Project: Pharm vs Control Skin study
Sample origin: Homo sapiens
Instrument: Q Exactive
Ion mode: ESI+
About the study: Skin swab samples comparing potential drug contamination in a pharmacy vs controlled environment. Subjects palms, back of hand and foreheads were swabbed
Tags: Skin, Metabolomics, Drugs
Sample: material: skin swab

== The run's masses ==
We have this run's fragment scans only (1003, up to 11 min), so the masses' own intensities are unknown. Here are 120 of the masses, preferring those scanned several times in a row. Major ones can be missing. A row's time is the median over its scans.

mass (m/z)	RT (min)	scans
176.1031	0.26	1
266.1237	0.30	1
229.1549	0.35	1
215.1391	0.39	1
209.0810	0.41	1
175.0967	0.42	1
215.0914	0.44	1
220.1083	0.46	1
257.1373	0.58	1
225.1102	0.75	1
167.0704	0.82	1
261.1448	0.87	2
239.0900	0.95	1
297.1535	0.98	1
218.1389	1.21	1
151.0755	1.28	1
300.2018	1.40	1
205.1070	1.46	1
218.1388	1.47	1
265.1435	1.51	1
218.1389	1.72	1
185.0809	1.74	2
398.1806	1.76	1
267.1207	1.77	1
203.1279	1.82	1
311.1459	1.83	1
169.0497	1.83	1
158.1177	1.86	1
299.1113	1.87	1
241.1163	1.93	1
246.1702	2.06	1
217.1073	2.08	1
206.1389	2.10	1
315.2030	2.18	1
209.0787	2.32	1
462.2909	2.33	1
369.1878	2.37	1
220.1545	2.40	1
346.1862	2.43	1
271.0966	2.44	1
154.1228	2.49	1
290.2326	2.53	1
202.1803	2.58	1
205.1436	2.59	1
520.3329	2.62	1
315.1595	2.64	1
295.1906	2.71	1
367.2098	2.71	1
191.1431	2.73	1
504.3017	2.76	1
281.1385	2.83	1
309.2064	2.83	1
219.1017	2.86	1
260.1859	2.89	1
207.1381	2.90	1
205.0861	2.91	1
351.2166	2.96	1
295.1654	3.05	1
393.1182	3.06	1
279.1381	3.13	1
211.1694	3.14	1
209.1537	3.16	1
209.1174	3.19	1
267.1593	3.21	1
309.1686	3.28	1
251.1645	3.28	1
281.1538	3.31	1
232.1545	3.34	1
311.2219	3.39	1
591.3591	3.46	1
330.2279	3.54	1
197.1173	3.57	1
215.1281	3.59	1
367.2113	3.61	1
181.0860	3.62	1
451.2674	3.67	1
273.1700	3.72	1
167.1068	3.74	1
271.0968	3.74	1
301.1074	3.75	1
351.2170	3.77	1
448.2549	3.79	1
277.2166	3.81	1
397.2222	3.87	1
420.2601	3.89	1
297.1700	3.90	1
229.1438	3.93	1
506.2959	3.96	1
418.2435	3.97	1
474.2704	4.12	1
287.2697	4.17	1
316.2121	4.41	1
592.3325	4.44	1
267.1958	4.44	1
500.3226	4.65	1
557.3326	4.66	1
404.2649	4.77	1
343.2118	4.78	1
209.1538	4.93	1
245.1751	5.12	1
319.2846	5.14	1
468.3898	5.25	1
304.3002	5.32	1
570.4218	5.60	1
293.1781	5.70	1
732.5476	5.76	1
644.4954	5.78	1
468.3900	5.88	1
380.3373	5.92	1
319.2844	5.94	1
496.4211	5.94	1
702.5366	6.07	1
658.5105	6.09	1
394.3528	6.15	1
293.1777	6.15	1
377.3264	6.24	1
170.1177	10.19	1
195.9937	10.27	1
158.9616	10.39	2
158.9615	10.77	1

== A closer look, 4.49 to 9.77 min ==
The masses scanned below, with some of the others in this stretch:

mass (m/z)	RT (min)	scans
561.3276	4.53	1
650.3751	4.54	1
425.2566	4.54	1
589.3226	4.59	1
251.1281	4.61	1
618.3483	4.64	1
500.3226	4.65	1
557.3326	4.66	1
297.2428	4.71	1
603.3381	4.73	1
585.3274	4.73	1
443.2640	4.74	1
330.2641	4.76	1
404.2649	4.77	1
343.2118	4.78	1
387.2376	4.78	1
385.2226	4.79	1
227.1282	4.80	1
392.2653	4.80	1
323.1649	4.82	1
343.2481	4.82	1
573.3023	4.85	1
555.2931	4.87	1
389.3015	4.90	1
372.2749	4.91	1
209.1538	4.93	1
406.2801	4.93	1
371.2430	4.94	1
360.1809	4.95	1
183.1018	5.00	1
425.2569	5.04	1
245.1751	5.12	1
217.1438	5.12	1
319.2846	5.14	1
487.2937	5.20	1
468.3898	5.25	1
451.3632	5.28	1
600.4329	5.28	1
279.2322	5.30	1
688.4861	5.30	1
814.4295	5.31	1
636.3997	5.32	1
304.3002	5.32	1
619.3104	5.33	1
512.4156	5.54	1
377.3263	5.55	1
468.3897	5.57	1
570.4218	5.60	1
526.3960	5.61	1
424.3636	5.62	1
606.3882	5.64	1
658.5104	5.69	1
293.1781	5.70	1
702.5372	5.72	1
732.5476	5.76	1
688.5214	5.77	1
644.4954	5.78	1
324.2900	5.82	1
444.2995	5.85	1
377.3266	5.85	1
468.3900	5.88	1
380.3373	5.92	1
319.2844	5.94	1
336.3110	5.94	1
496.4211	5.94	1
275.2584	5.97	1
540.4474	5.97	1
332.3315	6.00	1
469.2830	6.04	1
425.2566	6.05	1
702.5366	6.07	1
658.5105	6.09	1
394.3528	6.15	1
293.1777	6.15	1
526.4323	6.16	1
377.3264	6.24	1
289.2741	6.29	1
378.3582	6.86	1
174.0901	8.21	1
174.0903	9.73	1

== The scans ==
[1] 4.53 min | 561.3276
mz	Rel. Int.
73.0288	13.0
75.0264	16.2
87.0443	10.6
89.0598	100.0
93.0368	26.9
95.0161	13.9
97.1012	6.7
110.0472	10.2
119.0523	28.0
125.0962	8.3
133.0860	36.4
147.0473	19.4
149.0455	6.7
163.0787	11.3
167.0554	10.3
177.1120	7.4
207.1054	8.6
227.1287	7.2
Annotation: Ion formula probably C28H49O11+.
Peaks: 73.0288 C3H5O2+; 87.0443 C4H7O2+; 89.0598 C4H9O2+; 97.1012 C7H13+; 125.0962 C8H13O+; 133.0860 C6H13O3+; 149.0455 C5H9O5+; 167.0554 C5H11O6+; 177.1120 C8H17O4+; 227.1287 C12H19O4+

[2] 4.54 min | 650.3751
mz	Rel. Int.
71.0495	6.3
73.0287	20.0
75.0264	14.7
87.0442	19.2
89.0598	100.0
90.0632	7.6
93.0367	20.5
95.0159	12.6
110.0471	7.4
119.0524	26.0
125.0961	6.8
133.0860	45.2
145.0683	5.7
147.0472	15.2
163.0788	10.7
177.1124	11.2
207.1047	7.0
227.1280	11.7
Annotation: Ion formula probably C31H56NO13+.
Peaks: 71.0495 C4H7O+; 73.0287 C3H5O2+; 87.0442 C4H7O2+; 89.0598 C4H9O2+; 125.0961 C8H13O+; 133.0860 C6H13O3+; 177.1124 C8H17O4+; 227.1280 C12H19O4+

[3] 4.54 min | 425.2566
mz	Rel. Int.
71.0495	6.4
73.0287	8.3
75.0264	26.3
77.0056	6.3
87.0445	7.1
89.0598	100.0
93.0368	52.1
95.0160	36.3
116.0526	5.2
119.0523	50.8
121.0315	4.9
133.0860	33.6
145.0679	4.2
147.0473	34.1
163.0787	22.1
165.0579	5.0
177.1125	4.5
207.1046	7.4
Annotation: Ion formula probably C20H41O7S+. Another ion of the same compound would help confirm this. (p = 0.54).
Peaks: 71.0495 C4H7O+; 73.0287 C3H5O2+; 75.0264 C3H7S+; 77.0056 C2H5OS+; 87.0445 C4H7O2+; 89.0598 C4H9O2+; 93.0368 C3H9OS+; 95.0160 C2H7O2S+; 119.0523 C5H11OS+; 121.0315 C4H9O2S+; 133.0860 C6H13O3+; 145.0679 C7H13OS+; 147.0473 C6H11O2S+; 163.0787 C7H15O2S+; 165.0579 C6H13O3S+; 177.1125 C8H17O4+; 207.1046 C9H19O3S+

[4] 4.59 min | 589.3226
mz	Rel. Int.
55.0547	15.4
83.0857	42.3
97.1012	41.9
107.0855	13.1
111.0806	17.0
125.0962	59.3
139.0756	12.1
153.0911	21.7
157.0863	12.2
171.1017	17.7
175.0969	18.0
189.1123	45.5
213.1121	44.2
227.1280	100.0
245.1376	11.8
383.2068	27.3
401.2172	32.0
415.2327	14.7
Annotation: Ion formula probably C29H49O12+.
Peaks: 55.0547 C4H7+; 83.0857 C6H11+; 97.1012 C7H13+; 107.0855 C8H11+; 111.0806 C7H11O+; 125.0962 C8H13O+; 139.0756 C8H11O2+; 153.0911 C9H13O2+; 157.0863 C8H13O3+; 171.1017 C9H15O3+; 175.0969 C8H15O4+; 189.1123 C9H17O4+; 213.1121 C11H17O4+; 227.1280 C12H19O4+; 383.2068 C20H31O7+; 401.2172 C20H33O8+; 415.2327 C21H35O8+

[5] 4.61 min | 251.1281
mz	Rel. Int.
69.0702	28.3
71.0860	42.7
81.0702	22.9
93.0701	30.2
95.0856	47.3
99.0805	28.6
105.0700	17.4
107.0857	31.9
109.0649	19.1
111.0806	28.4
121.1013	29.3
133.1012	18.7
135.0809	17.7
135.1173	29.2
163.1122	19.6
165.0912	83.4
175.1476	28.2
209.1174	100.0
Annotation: Ion C14H19O4+, likely [M+H]+ of C14H18O4; structure open. (p = 0.84).
Peaks: 69.0702 C5H9+; 71.0860 C5H11+; 81.0702 C6H9+; 93.0701 C7H9+; 95.0856 C7H11+; 99.0805 C6H11O+; 105.0700 C8H9+; 107.0857 C8H11+; 109.0649 C7H9O+; 111.0806 C7H11O+; 121.1013 C9H13+; 133.1012 C10H13+; 135.0809 C9H11O+; 135.1173 C10H15+; 163.1122 C11H15O+ loss of C3H4O3; 165.0912 C10H13O2+ loss of C4H6O2; 209.1174 C12H17O3+ loss of C2H2O

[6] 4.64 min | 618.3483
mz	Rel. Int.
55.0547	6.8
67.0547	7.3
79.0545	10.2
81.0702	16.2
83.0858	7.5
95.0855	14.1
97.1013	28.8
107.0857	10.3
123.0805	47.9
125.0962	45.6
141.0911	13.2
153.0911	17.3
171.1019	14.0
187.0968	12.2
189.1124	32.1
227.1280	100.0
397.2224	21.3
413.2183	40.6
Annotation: Ion formula probably C30H52NO12+. Another ion of the same compound would help confirm this. (p = 0.70).
Peaks: 55.0547 C4H7+; 67.0547 C5H7+; 79.0545 C6H7+; 81.0702 C6H9+; 83.0858 C6H11+; 95.0855 C7H11+; 97.1013 C7H13+; 107.0857 C8H11+; 123.0805 C8H11O+; 125.0962 C8H13O+; 141.0911 C8H13O2+; 153.0911 C9H13O2+; 171.1019 C9H15O3+; 187.0968 C9H15O4+; 189.1124 C9H17O4+; 227.1280 C12H19O4+; 397.2224 C21H33O7+; 413.2183 C21H33O8+

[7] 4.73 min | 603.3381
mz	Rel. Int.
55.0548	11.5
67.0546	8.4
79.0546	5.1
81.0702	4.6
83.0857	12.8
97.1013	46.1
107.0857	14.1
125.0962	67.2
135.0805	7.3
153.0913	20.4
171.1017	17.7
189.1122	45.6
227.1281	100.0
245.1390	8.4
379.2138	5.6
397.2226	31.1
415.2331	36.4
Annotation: Ion formula probably C30H51O12+.
Peaks: 55.0548 C4H7+; 67.0546 C5H7+; 79.0546 C6H7+; 81.0702 C6H9+; 83.0857 C6H11+; 97.1013 C7H13+; 107.0857 C8H11+; 125.0962 C8H13O+; 135.0805 C9H11O+; 153.0913 C9H13O2+; 171.1017 C9H15O3+; 189.1122 C9H17O4+; 227.1281 C12H19O4+; 245.1390 C12H21O5+; 397.2226 C21H33O7+; 415.2331 C21H35O8+

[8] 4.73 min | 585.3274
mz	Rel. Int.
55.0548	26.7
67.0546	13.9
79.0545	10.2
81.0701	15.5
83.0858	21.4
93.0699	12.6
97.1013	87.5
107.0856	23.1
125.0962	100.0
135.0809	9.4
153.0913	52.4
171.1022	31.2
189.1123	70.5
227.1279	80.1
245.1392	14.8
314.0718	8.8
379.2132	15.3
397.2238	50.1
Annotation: Ion formula probably C30H49O11+.
Peaks: 55.0548 C4H7+; 67.0546 C5H7+; 79.0545 C6H7+; 81.0701 C6H9+; 83.0858 C6H11+; 93.0699 C7H9+; 97.1013 C7H13+; 107.0856 C8H11+; 125.0962 C8H13O+; 135.0809 C9H11O+; 153.0913 C9H13O2+; 171.1022 C9H15O3+; 189.1123 C9H17O4+; 227.1279 C12H19O4+; 245.1392 C12H21O5+

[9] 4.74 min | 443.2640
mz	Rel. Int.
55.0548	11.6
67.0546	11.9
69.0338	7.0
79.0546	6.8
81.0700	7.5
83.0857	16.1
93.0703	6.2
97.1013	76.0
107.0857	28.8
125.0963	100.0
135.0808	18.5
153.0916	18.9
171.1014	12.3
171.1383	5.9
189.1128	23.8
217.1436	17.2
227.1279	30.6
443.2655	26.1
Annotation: Ion formula probably C23H39O8+. (p = 0.78).
Peaks: 55.0548 C4H7+; 67.0546 C5H7+; 69.0338 C4H5O+; 79.0546 C6H7+; 81.0700 C6H9+; 83.0857 C6H11+; 93.0703 C7H9+; 97.1013 C7H13+; 107.0857 C8H11+; 125.0963 C8H13O+; 135.0808 C9H11O+; 153.0916 C9H13O2+; 171.1014 C9H15O3+; 171.1383 C10H19O2+; 189.1128 C9H17O4+; 217.1436 C11H21O4+; 227.1279 C12H19O4+; 443.2655 precursor

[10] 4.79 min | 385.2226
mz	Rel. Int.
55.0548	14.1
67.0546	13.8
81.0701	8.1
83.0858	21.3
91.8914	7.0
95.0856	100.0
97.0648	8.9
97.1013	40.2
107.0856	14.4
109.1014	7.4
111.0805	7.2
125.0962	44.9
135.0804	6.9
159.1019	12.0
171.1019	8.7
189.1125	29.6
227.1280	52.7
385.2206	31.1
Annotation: Tentative formulas, best first: C20H33O7+, score 0.79. Assuming C20H33O7+: assigned product ions: 227.1280 C12H19O4+, 189.1125 C9H17O4+, 171.1019 C9H15O3+, 159.1019 C8H15O3+, 135.0804 C9H11O+, 125.0962 C8H13O+, 111.0805 C7H11O+, 109.1014 C8H13+, 107.0856 C8H11+, 97.1013 C7H13+, 97.0648 C6H9O+, 95.0856 C7H11+, 83.0858 C6H11+, 81.0701 C6H9+, 67.0546 C5H7+, 55.0548 C4H7+.

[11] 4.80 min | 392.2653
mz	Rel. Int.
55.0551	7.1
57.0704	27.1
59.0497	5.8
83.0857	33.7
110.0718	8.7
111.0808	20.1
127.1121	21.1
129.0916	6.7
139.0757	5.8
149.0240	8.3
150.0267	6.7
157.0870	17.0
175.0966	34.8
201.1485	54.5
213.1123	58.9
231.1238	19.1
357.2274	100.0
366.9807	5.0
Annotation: Ion C19H38NO7+, likely [M+NH4]+ of C19H34O7; structure open. (p = 0.99). Class: Glycerolipids.
Peaks: 55.0551 C4H7+; 57.0704 C4H9+; 59.0497 C3H7O+; 83.0857 C6H11+; 111.0808 C7H11O+; 127.1121 C8H15O+; 129.0916 C7H13O2+; 139.0757 C8H11O2+; 149.0240 C8H5O3+; 157.0870 C8H13O3+; 175.0966 C8H15O4+; 201.1485 C11H21O3+; 213.1123 C11H17O4+; 231.1238 C11H19O5+; 357.2274 C19H33O6+ loss of H2O + NH3

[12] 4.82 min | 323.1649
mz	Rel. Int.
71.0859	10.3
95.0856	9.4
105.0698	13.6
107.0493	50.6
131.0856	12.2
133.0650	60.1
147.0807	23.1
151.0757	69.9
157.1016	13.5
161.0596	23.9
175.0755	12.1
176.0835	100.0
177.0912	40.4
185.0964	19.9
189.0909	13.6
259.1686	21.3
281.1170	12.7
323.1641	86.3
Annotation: Losses from the precursor: C3H6 to 281.1170. Tentative formulas, best first: C21H23O3+, score 0.88. Assuming C21H23O3+: fragments: 281.1170 C18H17O3+, 189.0909 C12H13O2+, 185.0964 C13H13O+, 177.0912 C11H13O2+, 175.0755 C11H11O2+, 161.0596 C10H9O2+, 157.1016 C12H13+, 151.0757 C9H11O2+, 147.0807 C10H11O+, 133.0650 C9H9O+, 131.0856 C10H11+, 107.0493 C7H7O+, 105.0698 C8H9+, 95.0856 C7H11+, 71.0859 C5H11+.

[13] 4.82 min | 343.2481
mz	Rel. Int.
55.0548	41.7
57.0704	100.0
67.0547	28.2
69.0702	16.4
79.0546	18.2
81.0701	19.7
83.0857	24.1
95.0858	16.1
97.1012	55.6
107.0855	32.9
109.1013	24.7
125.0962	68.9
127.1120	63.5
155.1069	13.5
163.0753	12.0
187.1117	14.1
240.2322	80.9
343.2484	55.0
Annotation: Ion formula probably C19H35O5+.
Peaks: 55.0548 C4H7+; 57.0704 C4H9+; 67.0547 C5H7+; 69.0702 C5H9+; 79.0546 C6H7+; 81.0701 C6H9+; 83.0857 C6H11+; 95.0858 C7H11+; 97.1012 C7H13+; 107.0855 C8H11+; 109.1013 C8H13+; 125.0962 C8H13O+; 127.1120 C8H15O+; 155.1069 C9H15O2+; 163.0753 C10H11O2+; 187.1117 C13H15O+; 343.2484 precursor

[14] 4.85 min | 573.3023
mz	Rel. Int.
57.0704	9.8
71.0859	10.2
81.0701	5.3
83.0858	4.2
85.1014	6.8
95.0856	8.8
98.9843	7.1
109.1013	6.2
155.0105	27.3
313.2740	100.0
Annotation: Probably LPI 16:0, C25H49O12P, as [M+H]+. (p = 0.79).
Peaks: 57.0704 C4H9+; 71.0859 C5H11+; 81.0701 C6H9+; 83.0858 C6H11+; 85.1014 C6H13+; 95.0856 C7H11+; 98.9843 H4O4P+; 109.1013 C8H13+; 155.0105 C3H8O5P+; 313.2740 C19H37O3+

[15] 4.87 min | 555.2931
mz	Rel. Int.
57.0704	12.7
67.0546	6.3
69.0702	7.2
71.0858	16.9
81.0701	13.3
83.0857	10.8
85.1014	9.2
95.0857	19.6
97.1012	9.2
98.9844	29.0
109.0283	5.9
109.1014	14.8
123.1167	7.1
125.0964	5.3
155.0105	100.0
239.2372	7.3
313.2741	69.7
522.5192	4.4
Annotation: Comes out with scan 14, and the two masses fit one molecule, C25H49O12P, as [M+H]+ there and [M+H-H2O]+ here. A weak lead: LPI 16:0, C25H49O12P, [M+H-H2O]+. (p = 0.62).
Peaks: 57.0704 C4H9+; 67.0546 C5H7+; 69.0702 C5H9+; 71.0858 C5H11+; 81.0701 C6H9+; 83.0857 C6H11+; 85.1014 C6H13+; 95.0857 C7H11+; 97.1012 C7H13+; 98.9844 H4O4P+; 109.0283 C6H5O2+; 109.1014 C8H13+; 123.1167 C9H15+; 125.0964 C8H13O+; 155.0105 C3H8O5P+; 239.2372 C16H31O+; 313.2741 C19H37O3+

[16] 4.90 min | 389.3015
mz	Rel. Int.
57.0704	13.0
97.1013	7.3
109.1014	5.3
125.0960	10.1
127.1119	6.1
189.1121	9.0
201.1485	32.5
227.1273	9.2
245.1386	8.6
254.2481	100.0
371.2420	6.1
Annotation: Ion formula probably C20H41N2O5+. Another ion of the same compound would help confirm this. (p = 0.89).
Peaks: 57.0704 C4H9+; 97.1013 C7H13+; 109.1014 C8H13+; 125.0960 C8H13O+; 127.1119 C8H15O+; 189.1121 C9H17O4+; 201.1485 C11H21O3+; 245.1386 C12H21O5+; 254.2481 C16H32NO+

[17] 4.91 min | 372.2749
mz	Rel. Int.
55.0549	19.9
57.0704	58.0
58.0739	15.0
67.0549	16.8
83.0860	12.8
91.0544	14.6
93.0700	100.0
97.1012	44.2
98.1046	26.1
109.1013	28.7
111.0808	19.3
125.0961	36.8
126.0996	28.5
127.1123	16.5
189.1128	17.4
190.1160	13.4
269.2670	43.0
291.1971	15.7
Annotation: Ion C20H38NO5+, likely [M+NH4]+ of C20H34O5; structure open. (p = 0.87).
Peaks: 55.0549 C4H7+; 57.0704 C4H9+; 67.0549 C5H7+; 83.0860 C6H11+; 91.0544 C7H7+; 93.0700 C7H9+; 97.1012 C7H13+; 109.1013 C8H13+; 111.0808 C7H11O+; 125.0961 C8H13O+; 127.1123 C8H15O+; 189.1128 C9H17O4+

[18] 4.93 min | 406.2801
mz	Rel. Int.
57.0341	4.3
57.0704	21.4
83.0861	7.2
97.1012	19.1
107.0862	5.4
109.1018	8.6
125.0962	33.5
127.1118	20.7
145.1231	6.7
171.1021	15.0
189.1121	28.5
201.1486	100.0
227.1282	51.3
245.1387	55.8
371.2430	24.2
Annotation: Ion formula probably C20H40NO7+.
Peaks: 57.0341 C3H5O+; 57.0704 C4H9+; 83.0861 C6H11+; 97.1012 C7H13+; 107.0862 C8H11+; 109.1018 C8H13+; 125.0962 C8H13O+; 127.1118 C8H15O+; 145.1231 C8H17O2+; 171.1021 C9H15O3+; 189.1121 C9H17O4+; 201.1486 C11H21O3+; 245.1387 C12H21O5+; 371.2430 C20H35O6+ loss of H2O + NH3

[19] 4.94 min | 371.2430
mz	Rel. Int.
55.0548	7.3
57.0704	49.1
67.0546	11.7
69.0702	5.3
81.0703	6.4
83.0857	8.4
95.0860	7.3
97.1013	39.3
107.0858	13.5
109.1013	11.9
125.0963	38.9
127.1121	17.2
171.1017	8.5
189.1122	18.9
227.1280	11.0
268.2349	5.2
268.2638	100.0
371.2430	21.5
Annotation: Ion formula probably C20H35O6+. (p = 0.77).
Peaks: 55.0548 C4H7+; 57.0704 C4H9+; 67.0546 C5H7+; 69.0702 C5H9+; 81.0703 C6H9+; 83.0857 C6H11+; 95.0860 C7H11+; 97.1013 C7H13+; 107.0858 C8H11+; 109.1013 C8H13+; 125.0963 C8H13O+; 127.1121 C8H15O+; 171.1017 C9H15O3+; 189.1122 C9H17O4+; 227.1280 C12H19O4+; 371.2430 precursor

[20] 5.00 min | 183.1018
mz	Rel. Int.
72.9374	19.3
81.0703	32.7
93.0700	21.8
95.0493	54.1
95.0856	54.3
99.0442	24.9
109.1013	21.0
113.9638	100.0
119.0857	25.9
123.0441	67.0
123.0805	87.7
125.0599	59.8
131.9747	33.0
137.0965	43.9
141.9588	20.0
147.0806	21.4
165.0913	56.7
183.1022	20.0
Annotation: Ion C10H15O3+, likely [M+H]+ of C10H14O3; structure open. (p = 0.81).
Peaks: 81.0703 C6H9+; 93.0700 C7H9+ loss of C3H6O3; 95.0493 C6H7O+ loss of C4H8O2; 95.0856 C7H11+ loss of C3H4O3; 99.0442 C5H7O2+ loss of C5H8O; 109.1013 C8H13+ loss of C2H2O3; 119.0857 C9H11+ loss of CH2O2 + H2O; 123.0441 C7H7O2+ loss of C3H8O; 123.0805 C8H11O+ loss of C2H4O2; 125.0599 C7H9O2+ loss of C3H6O; 137.0965 C9H13O+ loss of CH2O2; 147.0806 C10H11O+ loss of 2 H2O; 165.0913 C10H13O2+ loss of H2O; 183.1022 precursor

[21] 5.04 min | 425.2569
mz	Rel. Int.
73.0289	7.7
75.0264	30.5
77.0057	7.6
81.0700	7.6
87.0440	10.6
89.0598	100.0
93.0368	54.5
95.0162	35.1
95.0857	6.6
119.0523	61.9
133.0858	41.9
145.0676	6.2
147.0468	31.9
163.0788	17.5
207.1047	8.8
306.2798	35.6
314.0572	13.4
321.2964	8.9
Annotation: Ion formula probably C20H41O7S+. Another ion of the same compound would help confirm this. (p = 0.54).
Peaks: 73.0289 C3H5O2+; 75.0264 C3H7S+; 77.0057 C2H5OS+; 81.0700 C6H9+; 87.0440 C4H7O2+; 89.0598 C4H9O2+; 93.0368 C3H9OS+; 95.0162 C2H7O2S+; 95.0857 C7H11+; 119.0523 C5H11OS+; 133.0858 C6H13O3+; 145.0676 C7H13OS+; 147.0468 C6H11O2S+; 163.0788 C7H15O2S+; 207.1047 C9H19O3S+

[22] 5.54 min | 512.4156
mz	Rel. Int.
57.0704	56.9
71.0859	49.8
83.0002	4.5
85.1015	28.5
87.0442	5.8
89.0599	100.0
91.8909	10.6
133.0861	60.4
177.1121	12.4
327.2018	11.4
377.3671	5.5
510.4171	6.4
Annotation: Tentatively Dodecylheptaglycol, CCCCCCCCCCCCOCCOCCOCCOCCOCCOCCOCCO or a related isomer (C26H54O8, [M+NH4]+). (p = 0.52). Class: Organooxygen compounds.
Peaks: 57.0704 C4H9+; 71.0859 C5H11+; 85.1015 C6H13+; 87.0442 C4H7O2+; 89.0599 C4H9O2+; 133.0861 C6H13O3+; 177.1121 C8H17O4+; 327.2018 C14H31O8+

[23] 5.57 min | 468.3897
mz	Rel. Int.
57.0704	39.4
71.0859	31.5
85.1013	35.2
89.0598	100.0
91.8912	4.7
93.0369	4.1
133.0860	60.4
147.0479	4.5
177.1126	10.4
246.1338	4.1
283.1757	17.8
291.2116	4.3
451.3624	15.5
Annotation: Tentatively Hexaethylene glycol monododecyl ether, CCCCCCCCCCCCOCCOCCOCCOCCOCCOCCO or a related isomer (C24H50O7, [M+NH4]+). (p = 0.56). Class: Organooxygen compounds.
Peaks: 57.0704 C4H9+; 71.0859 C5H11+; 85.1013 C6H13+; 283.1757 C12H27O7+; 451.3624 C24H51O7+ loss of NH3

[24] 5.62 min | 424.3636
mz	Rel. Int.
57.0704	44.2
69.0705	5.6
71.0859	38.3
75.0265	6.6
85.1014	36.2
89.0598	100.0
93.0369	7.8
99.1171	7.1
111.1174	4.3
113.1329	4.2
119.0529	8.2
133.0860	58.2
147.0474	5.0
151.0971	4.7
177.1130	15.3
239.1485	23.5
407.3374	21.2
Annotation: Tentatively Laureth-5, CCCCCCCCCCCCOCCOCCOCCOCCOCCO or a related isomer (C22H46O6, [M+NH4]+). (p = 0.68). Class: Organooxygen compounds.
Peaks: 57.0704 C4H9+; 69.0705 C5H9+; 71.0859 C5H11+; 85.1014 C6H13+; 99.1171 C7H15+; 111.1174 C8H15+; 113.1329 C8H17+; 151.0971 C6H15O4+; 239.1485 C10H23O6+; 407.3374 C22H47O6+ loss of NH3

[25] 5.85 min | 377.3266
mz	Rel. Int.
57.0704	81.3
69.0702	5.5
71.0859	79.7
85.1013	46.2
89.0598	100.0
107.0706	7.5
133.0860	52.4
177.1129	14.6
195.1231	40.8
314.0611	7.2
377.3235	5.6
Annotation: Tentatively 2-[2-[2-(2-tridecoxyethoxy)ethoxy]ethoxy]ethanol, CCCCCCCCCCCCCOCCOCCOCCOCCO or a related isomer (C21H44O5, [M+H]+). (p = 0.58). Class: Organooxygen compounds.
Peaks: 57.0704 C4H9+; 69.0702 C5H9+; 71.0859 C5H11+; 85.1013 C6H13+; 107.0706 C4H11O3+; 195.1231 C8H19O5+; 377.3235 precursor

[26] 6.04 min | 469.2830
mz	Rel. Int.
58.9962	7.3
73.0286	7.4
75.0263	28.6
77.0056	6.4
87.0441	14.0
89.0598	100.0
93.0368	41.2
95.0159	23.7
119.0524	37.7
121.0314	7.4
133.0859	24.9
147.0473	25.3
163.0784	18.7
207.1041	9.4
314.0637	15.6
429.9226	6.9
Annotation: By mass alone: 133.0859 C6H13O3+, 89.0598 C4H9O2+, 87.0441 C4H7O2+, 73.0286 C3H5O2+. Possible markers: 133.0859 (polyethylene glycol unit), 89.0598 (polyethylene glycol unit). Tentative formulas, best first: C22H45O8S+, score 0.10.

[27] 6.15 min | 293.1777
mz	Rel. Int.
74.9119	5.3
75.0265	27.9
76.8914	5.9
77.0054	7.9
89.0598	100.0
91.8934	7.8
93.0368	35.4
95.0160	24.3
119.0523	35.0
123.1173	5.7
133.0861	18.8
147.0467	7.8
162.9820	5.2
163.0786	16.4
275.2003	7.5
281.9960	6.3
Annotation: By mass alone: 133.0861 C6H13O3+, 123.1173 C9H15+, 89.0598 C4H9O2+. Possible markers: 133.0861 (polyethylene glycol unit), 89.0598 (polyethylene glycol unit). Tentative formulas, best first: C14H29O4S+, score 0.38.

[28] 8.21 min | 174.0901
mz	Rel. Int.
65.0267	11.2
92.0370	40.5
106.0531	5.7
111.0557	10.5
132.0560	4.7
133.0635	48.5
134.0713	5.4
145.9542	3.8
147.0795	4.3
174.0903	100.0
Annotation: By mass alone: 134.0713 C7H8N3+, 132.0560 C7H6N3+.

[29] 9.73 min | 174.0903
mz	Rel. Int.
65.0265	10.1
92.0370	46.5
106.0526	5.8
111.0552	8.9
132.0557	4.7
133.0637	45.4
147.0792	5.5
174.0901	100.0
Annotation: Losses from the precursor: HCN to 147.0792. By mass alone: 132.0557 C7H6N3+.

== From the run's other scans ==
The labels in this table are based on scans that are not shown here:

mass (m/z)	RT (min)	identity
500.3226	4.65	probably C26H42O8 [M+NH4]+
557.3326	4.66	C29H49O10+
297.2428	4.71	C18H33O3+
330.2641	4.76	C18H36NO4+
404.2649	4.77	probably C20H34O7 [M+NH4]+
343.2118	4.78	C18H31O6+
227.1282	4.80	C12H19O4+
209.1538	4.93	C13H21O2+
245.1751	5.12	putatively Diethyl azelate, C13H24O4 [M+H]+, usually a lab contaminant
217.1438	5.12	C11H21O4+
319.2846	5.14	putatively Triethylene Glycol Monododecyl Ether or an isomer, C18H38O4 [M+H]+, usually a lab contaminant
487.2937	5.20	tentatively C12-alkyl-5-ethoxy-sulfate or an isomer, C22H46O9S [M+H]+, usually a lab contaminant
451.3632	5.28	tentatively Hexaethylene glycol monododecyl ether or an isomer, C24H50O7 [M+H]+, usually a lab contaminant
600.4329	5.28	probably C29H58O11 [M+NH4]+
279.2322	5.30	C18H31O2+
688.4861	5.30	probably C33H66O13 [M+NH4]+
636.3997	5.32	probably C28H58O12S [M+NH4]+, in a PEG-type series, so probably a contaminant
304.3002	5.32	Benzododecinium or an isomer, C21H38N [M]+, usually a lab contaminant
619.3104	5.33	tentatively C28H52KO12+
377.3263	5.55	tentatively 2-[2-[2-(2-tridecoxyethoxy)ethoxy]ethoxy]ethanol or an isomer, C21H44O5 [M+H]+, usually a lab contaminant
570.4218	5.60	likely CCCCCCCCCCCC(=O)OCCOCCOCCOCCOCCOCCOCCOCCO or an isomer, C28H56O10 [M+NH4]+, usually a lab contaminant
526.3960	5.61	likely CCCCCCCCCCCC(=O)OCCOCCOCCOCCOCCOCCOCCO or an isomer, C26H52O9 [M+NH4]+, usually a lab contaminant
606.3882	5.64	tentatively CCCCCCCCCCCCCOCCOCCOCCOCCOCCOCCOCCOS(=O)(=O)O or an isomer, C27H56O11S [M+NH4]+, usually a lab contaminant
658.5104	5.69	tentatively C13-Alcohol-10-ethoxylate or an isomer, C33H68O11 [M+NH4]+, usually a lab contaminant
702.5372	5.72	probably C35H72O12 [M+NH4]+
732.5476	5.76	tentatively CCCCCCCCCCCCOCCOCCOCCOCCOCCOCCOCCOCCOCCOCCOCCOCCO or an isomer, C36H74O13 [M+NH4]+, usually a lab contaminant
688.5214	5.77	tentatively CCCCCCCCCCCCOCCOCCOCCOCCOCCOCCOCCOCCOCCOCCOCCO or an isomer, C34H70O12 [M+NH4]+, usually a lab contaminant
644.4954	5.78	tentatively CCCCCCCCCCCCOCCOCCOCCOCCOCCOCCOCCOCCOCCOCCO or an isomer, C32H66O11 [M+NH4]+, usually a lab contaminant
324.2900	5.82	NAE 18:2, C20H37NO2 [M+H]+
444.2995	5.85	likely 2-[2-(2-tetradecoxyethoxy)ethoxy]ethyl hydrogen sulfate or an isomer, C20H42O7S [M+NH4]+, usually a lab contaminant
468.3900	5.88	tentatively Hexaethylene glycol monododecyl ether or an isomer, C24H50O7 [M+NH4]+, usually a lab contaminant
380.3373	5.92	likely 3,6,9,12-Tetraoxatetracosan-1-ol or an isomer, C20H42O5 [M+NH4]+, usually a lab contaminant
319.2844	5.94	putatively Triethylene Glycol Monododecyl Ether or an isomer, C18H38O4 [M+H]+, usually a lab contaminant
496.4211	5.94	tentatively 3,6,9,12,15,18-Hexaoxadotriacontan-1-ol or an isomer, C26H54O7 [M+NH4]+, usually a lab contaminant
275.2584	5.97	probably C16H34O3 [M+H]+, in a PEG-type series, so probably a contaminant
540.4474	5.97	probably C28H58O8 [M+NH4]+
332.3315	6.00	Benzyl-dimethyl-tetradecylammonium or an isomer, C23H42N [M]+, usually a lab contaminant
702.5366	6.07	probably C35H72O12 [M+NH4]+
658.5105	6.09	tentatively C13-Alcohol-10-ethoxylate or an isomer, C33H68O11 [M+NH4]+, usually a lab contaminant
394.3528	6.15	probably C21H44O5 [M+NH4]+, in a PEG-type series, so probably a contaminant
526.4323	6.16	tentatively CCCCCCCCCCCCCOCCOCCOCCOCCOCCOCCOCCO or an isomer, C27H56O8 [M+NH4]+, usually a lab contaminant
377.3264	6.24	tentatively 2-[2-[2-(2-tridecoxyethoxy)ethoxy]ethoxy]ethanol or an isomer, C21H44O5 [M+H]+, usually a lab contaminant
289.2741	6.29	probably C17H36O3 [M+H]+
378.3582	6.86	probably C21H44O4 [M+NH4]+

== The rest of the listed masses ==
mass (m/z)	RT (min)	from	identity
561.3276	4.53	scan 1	tentatively C28H49O11+
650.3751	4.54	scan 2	tentatively C31H56NO13+
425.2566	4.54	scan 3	tentatively C20H41O7S+
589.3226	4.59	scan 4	tentatively C29H49O12+
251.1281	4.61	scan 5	probably C14H18O4 [M+H]+
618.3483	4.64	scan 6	tentatively C30H52NO12+
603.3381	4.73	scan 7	tentatively C30H51O12+
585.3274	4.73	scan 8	tentatively C30H49O11+
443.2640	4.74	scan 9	tentatively C23H39O8+
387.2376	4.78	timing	probably [M+H]+ of the molecule that gives 404.2649 (C20H34O7)
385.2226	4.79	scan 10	unlabelled
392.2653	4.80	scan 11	probably C19H34O7 [M+NH4]+
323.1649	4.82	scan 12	unlabelled
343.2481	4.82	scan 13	tentatively C19H35O5+
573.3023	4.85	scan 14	likely LPI 16:0, C25H49O12P [M+H]+
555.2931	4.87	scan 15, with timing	probably [M+H-H2O]+ of the molecule that gives 573.3023 (likely LPI 16:0)
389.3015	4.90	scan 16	tentatively C20H41N2O5+
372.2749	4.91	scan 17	probably C20H34O5 [M+NH4]+
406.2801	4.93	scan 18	tentatively C20H40NO7+
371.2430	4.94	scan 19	tentatively C20H35O6+
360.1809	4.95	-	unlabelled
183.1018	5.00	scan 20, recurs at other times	probably C10H14O3 [M+H]+ (perhaps background, or a peak's tail)
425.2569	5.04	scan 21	tentatively C20H41O7S+
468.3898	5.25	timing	probably [M+NH4]+ of the molecule that gives 451.3632 (tentatively Hexaethylene glycol monododecyl ether or an isomer), usually a lab contaminant
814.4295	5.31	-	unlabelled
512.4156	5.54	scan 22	tentatively Dodecylheptaglycol or an isomer, C26H54O8 [M+NH4]+, usually a lab contaminant
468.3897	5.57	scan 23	tentatively Hexaethylene glycol monododecyl ether or an isomer, C24H50O7 [M+NH4]+, usually a lab contaminant
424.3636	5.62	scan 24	tentatively Laureth-5 or an isomer, C22H46O6 [M+NH4]+, usually a lab contaminant
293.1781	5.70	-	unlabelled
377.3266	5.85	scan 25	tentatively 2-[2-[2-(2-tridecoxyethoxy)ethoxy]ethoxy]ethanol or an isomer, C21H44O5 [M+H]+, usually a lab contaminant
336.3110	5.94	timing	probably [M+NH4]+ of the molecule that gives 319.2844 (putatively Triethylene Glycol Monododecyl Ether or an isomer), usually a lab contaminant
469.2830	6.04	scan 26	unlabelled
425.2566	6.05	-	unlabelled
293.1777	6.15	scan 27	unlabelled
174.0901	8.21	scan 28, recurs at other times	unlabelled (perhaps background, or a peak's tail)
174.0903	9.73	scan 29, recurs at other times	unlabelled (perhaps background, or a peak's tail)

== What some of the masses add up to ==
- At 4.77 min, 2 masses probably come from one molecule, C20H34O7: 404.2649 [M+NH4]+ and 387.2376 [M+H]+.
- At 4.85 min, 2 masses probably come from one molecule, likely LPI 16:0 (C25H49O12P): 573.3023 [M+H]+ and 555.2931 [M+H-H2O]+.
- At 5.28 min, 2 masses probably come from one molecule, tentatively Hexaethylene glycol monododecyl ether or an isomer (C24H50O7), usually a lab contaminant: 451.3632 [M+H]+ and 468.3898 [M+NH4]+.
- At 5.94 min, 2 masses probably come from one molecule, putatively Triethylene Glycol Monododecyl Ether or an isomer (C18H38O4), usually a lab contaminant: 319.2844 [M+H]+ and 336.3110 [M+NH4]+.